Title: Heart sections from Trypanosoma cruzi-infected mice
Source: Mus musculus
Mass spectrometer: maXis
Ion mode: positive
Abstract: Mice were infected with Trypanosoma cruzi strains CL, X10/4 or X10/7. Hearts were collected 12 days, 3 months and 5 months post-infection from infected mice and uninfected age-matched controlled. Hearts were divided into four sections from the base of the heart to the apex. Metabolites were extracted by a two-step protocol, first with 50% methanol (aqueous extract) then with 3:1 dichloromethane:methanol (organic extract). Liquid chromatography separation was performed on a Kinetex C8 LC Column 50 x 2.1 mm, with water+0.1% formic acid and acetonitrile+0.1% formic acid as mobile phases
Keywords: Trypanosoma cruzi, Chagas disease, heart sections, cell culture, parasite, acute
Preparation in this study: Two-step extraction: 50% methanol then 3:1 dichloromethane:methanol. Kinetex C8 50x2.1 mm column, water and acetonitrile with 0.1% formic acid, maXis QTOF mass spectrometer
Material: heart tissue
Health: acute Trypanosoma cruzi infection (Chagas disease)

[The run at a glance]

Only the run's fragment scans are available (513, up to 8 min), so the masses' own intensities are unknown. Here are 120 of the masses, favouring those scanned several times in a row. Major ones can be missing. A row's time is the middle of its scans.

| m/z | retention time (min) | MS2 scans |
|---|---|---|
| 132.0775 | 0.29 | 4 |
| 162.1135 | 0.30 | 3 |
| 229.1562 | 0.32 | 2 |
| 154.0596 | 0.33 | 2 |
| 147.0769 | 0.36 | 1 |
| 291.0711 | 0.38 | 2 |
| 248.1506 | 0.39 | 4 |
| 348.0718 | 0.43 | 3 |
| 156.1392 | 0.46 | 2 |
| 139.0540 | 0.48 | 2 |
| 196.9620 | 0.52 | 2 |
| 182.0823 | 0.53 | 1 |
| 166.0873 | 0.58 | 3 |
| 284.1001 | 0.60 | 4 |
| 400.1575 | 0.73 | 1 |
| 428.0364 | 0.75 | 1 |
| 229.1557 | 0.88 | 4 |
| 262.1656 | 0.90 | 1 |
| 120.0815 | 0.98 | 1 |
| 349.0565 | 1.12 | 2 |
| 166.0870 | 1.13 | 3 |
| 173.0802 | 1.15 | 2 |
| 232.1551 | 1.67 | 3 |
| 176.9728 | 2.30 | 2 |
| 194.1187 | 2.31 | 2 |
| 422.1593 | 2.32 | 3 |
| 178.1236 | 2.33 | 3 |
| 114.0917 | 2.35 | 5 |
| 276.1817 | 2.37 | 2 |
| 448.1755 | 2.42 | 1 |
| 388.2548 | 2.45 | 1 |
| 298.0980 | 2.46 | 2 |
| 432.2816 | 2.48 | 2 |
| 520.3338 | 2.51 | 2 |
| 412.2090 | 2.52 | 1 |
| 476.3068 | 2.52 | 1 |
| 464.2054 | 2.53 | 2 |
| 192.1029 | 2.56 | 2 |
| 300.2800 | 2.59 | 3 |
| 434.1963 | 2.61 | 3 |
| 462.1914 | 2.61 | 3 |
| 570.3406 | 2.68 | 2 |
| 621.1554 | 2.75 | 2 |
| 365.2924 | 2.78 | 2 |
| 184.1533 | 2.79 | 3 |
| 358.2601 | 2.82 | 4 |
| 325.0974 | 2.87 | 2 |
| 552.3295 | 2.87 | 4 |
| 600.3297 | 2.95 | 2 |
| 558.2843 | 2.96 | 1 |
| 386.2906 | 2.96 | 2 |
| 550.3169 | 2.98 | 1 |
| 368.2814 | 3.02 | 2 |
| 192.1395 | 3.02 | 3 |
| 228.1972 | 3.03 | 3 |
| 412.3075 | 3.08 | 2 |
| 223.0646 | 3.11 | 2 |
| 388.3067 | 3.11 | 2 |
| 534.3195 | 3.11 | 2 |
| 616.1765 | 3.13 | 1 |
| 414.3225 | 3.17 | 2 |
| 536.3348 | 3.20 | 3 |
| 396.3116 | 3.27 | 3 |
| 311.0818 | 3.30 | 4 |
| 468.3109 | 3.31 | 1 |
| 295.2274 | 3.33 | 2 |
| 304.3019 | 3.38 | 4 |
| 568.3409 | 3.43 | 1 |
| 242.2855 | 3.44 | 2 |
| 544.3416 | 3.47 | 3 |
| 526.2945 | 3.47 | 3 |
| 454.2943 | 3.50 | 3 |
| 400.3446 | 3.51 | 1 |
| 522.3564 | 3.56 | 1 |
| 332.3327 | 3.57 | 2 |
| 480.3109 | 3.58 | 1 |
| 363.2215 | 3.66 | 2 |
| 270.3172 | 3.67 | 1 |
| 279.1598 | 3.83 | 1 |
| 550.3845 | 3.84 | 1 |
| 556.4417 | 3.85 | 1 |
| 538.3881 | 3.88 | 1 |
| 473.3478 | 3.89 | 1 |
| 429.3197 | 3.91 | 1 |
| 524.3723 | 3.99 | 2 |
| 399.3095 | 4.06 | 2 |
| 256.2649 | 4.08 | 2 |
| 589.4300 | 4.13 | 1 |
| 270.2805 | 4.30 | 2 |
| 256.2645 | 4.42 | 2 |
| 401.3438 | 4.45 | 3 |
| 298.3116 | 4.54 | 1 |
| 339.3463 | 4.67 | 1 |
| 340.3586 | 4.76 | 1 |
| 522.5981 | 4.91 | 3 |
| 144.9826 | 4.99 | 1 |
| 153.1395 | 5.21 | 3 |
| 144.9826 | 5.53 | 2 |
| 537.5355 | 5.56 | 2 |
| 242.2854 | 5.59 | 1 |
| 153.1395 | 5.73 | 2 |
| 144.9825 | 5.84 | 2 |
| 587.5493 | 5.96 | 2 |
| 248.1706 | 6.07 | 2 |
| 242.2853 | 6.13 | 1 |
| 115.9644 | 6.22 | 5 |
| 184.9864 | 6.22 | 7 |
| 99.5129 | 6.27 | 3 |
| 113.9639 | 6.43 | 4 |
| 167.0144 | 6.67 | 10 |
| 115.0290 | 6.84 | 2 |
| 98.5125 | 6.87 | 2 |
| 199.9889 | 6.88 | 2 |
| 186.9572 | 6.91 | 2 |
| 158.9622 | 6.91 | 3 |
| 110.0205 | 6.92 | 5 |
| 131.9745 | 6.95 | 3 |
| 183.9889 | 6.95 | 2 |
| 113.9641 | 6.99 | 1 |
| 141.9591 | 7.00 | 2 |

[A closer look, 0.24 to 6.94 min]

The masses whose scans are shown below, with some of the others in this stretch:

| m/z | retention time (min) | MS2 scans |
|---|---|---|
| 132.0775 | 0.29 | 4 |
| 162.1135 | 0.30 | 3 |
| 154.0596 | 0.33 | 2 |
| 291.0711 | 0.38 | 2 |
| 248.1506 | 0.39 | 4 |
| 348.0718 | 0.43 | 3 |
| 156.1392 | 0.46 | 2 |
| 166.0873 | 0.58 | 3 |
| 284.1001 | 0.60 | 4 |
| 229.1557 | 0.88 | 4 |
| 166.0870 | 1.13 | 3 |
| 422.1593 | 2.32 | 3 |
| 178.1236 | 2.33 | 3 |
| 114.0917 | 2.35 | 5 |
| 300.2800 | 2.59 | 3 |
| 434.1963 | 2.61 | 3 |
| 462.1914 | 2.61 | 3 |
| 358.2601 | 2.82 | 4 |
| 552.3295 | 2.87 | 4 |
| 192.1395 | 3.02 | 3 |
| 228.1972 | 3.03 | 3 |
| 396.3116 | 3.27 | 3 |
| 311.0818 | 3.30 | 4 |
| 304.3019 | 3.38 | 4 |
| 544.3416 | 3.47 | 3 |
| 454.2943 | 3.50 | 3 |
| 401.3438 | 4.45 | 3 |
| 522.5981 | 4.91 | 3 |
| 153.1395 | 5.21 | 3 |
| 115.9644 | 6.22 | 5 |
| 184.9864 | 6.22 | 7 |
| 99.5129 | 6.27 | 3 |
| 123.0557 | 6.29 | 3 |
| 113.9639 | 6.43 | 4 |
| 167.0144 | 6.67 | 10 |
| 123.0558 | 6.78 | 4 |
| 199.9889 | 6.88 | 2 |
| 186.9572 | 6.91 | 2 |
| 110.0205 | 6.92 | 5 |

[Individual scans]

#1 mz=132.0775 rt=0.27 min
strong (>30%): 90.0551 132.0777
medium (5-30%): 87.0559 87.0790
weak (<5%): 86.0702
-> [M+H]+ of C4H9N3O2, probably Creatine, CN(CC(=O)O)C(=N)N. (p = 0.79). Class: Carboxylic acids and derivatives. A better scan would help confirm this.
Candidates for C4H9N3O2 [M+H]+, with the chance of each:
- Creatine, CN(CC(=O)O)C(=N)N, p=0.79
- none of these, p=0.21
Peak assignments:
- 87.0559 = C3H7N2O+ (CH3NO lost)
- 90.0551 = C3H8NO2+ (CH2N2 lost)
- 132.0777 = precursor

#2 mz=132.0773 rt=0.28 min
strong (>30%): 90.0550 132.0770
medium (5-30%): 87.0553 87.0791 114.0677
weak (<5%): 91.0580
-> [M+H]+ of C4H9N3O2, probably Creatine, CN(CC(=O)O)C(=N)N. (p = 0.86). Class: Carboxylic acids and derivatives.
Candidates for C4H9N3O2 [M+H]+, with the chance of each:
- Creatine, CN(CC(=O)O)C(=N)N, p=0.86
- none of these, p=0.14
Peak assignments:
- 87.0553 = C3H7N2O+ (CH3NO lost)
- 90.0550 = C3H8NO2+ (CH2N2 lost)
- 114.0677 = C4H8N3O+ (H2O lost)
- 132.0770 = precursor

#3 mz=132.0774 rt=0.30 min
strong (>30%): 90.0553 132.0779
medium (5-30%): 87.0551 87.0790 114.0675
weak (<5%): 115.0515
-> [M+H]+ of C4H9N3O2, probably Creatine, CN(CC(=O)O)C(=N)N. (p = 0.86). Class: Carboxylic acids and derivatives.
Candidates for C4H9N3O2 [M+H]+, with the chance of each:
- Creatine, CN(CC(=O)O)C(=N)N, p=0.86
- none of these, p=0.14
Peak assignments:
- 87.0551 = C3H7N2O+ (CH3NO lost)
- 90.0553 = C3H8NO2+ (CH2N2 lost)
- 114.0675 = C4H8N3O+ (H2O lost)
- 115.0515 = C4H7N2O2+ (NH3 lost)
- 132.0779 = precursor

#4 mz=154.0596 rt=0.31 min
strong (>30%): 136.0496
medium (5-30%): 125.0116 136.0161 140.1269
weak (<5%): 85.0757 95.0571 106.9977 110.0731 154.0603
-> Comes out with scan 1, and the two masses fit one molecule, C4H9N3O2, as [M+H]+ there and [M+Na]+ here. The ion is then C4H9N3NaO2+.
Candidates for C4H9N3O2 [M+Na]+, with the chance of each:
- Creatine, CN(CC(=O)O)C(=N)N, p=0.18
- 2-carbamimidamidopropanoic acid, CC(NC(=N)N)C(=O)O, p=0.04
- none of these, p=0.78
Peak assignments:
- 85.0757 = C4H9N2+ (NNaO2 lost)
- 95.0571 = C3H8N2Na+ (CHNO2 lost)
- 136.0496 = C4H7N3NaO+ (H2O lost)
- 154.0603 = precursor

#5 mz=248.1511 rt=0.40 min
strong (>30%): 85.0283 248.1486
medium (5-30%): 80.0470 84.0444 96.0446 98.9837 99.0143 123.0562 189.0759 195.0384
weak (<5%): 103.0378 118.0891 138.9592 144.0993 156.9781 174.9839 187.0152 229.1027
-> Composition C11H22NO5+; not identified further. (p = 0.98). Class: Fatty Acyls. A better scan would help confirm this.
Peak assignments:
- 84.0444 = C4H6NO+ (C7H16O4 lost)
- 85.0283 = C4H5O2+ (C7H17NO3 lost)
- 96.0446 = C5H6NO+
- 103.0378 = C4H7O3+ (C7H15NO2 lost)
- 189.0759 = C8H13O5+ (C3H9N lost)
- 248.1486 = precursor

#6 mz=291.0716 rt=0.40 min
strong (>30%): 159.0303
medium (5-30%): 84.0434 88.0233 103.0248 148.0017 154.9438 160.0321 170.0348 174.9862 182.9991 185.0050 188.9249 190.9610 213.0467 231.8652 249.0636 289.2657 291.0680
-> Tentatively Inosine, O=c1nc[nH]c2c1ncn2C1OC(CO)C(O)C1O (C10H12N4O5, [M+Na]+). (p = 0.68). Class: Purine nucleosides. A better scan would help confirm this.
Candidates for C10H12N4O5 [M+Na]+, with the chance of each:
- Inosine, O=c1nc[nH]c2c1ncn2C1OC(CO)C(O)C1O, p=0.68
- Allopurinol riboside, OCC1OC(n2ncc3c(O)ncnc32)C(O)C1O, p=0.04
- none of these, p=0.28
Peak assignments:
- 174.9862 = C4N4NaO3+ (C6H12O2 lost)
- 213.0467 = C6H10N2NaO5+ (C4H2N2 lost)
- 249.0636 = C10H9N4O4+
- 291.0680 = precursor

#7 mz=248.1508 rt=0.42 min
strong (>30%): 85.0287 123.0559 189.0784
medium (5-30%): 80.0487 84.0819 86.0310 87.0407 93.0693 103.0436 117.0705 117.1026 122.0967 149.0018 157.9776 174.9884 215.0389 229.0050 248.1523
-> A weak lead: CAR 4:0;O, C11H21NO5, [M+H]+. A better scan would help confirm this. (p = 0.54).
Peak assignments:
- 80.0487 = C5H6N+
- 84.0819 = C5H10N+ (C6H12O5 lost)
- 85.0287 = C4H5O2+ (C7H17NO3 lost)
- 93.0693 = C7H9+
- 117.0705 = C9H9+
- 122.0967 = C8H12N+
- 248.1523 = precursor

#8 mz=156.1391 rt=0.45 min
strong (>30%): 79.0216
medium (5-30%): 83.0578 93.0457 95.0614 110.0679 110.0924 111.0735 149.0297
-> Ion formula probably C9H18NO+. Much of the strong signal is not assigned to this ion.

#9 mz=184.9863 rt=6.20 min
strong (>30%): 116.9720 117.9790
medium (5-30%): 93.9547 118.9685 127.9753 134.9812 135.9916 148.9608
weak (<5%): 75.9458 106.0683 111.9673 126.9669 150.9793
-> Likely inorganic or metal-containing ion. (p = 0.80)

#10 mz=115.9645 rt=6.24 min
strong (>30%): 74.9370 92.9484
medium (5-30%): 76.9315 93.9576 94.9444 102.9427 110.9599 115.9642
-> Likely inorganic or metal-containing ion. (p = 0.80)

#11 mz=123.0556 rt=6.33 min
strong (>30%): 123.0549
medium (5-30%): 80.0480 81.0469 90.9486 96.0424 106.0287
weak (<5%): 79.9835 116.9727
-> Ion formula probably C6H7N2O+. A better scan would help confirm this.

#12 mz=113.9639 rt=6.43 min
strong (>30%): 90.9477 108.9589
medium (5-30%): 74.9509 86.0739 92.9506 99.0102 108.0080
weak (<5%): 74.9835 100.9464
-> Reads as iron adduct ion (FeC2H4NO+). (p = 0.97)

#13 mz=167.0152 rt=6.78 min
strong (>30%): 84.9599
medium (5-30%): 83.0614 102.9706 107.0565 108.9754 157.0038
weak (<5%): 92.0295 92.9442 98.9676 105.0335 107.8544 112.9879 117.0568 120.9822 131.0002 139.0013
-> Likely inorganic or metal-containing ion. (p = 0.80)

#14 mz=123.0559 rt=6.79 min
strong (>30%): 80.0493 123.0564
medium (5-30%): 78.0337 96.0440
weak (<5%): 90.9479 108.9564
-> [M+H]+ of C6H6N2O, probably Nicotinamide, NC(=O)c1cccnc1. (p = 0.88). Class: Pyridines and derivatives.
Candidates for C6H6N2O [M+H]+, with the chance of each:
- Nicotinamide, NC(=O)c1cccnc1, p=0.88
- none of these, p=0.12
Peak assignments:
- 78.0337 = C5H4N+ (CH3NO lost)
- 80.0493 = C5H6N+ (HNCO lost)
- 96.0440 = C5H6NO+ (HCN lost)
- 123.0564 = precursor

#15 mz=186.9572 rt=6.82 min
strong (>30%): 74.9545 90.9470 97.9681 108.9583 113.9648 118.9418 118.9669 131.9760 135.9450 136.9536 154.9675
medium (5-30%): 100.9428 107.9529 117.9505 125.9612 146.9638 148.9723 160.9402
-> Likely inorganic or metal-containing ion. A better scan would help confirm this. (p = 0.77)

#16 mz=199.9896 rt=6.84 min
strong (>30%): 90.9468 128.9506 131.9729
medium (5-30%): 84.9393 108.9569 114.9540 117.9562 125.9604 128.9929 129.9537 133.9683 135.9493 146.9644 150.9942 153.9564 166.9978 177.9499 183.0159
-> Likely inorganic or metal-containing ion. A better scan would help confirm this. (p = 0.74)

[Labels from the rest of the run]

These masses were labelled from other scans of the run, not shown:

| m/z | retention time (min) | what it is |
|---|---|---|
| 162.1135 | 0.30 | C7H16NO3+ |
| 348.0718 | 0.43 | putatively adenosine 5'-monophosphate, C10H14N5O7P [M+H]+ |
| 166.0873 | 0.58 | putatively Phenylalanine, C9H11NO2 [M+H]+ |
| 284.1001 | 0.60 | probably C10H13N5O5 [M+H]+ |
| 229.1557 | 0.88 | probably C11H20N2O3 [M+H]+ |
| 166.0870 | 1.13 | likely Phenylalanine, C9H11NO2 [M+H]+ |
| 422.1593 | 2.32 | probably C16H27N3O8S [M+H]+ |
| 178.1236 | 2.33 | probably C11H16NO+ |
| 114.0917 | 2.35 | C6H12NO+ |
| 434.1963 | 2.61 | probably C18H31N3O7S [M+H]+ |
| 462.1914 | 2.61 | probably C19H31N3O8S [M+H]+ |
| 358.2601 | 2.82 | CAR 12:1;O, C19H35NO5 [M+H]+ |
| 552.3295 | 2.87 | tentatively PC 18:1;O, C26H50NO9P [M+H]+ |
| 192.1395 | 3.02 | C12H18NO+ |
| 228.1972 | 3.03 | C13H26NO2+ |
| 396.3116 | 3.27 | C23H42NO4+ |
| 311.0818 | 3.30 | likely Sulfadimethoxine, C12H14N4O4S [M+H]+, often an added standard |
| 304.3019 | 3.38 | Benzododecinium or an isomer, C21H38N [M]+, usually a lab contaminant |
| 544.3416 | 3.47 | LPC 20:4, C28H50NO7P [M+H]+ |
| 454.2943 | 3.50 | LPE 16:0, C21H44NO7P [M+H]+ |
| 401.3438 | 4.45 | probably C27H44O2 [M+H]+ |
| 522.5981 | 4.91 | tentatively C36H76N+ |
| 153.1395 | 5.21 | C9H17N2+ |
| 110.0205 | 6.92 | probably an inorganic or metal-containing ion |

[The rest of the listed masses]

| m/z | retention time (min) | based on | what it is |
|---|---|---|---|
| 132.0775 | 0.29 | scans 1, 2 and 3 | likely Creatine, C4H9N3O2 [M+H]+ |
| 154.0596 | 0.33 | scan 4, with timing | probably [M+Na]+ of the molecule that gives 132.0775 (likely Creatine) |
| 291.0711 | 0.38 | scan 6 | tentatively Inosine, C10H12N4O5 [M+Na]+ |
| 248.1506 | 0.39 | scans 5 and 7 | tentatively CAR 4:0;O, C11H21NO5 [M+H]+ |
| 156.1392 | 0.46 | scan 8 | tentatively C9H18NO+ (the spectrum may be mixed) |
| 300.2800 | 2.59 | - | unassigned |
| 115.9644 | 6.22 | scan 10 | probably an inorganic or metal-containing ion |
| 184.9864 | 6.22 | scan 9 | probably an inorganic or metal-containing ion |
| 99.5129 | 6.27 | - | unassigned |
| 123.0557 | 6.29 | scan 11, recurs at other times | tentatively C6H7N2O+ (perhaps background, or a peak's tail) |
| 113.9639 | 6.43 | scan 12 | probably an iron adduct ion |
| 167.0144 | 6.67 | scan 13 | probably an inorganic or metal-containing ion |
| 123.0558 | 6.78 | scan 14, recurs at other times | likely Nicotinamide, C6H6N2O [M+H]+ (perhaps background, or a peak's tail) |
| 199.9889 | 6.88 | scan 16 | probably an inorganic or metal-containing ion |
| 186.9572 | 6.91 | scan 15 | probably an inorganic or metal-containing ion |

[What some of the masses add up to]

- At 0.29 min, 2 masses probably come from one molecule, likely Creatine (C4H9N3O2): 132.0775 [M+H]+ and 154.0596 [M+Na]+.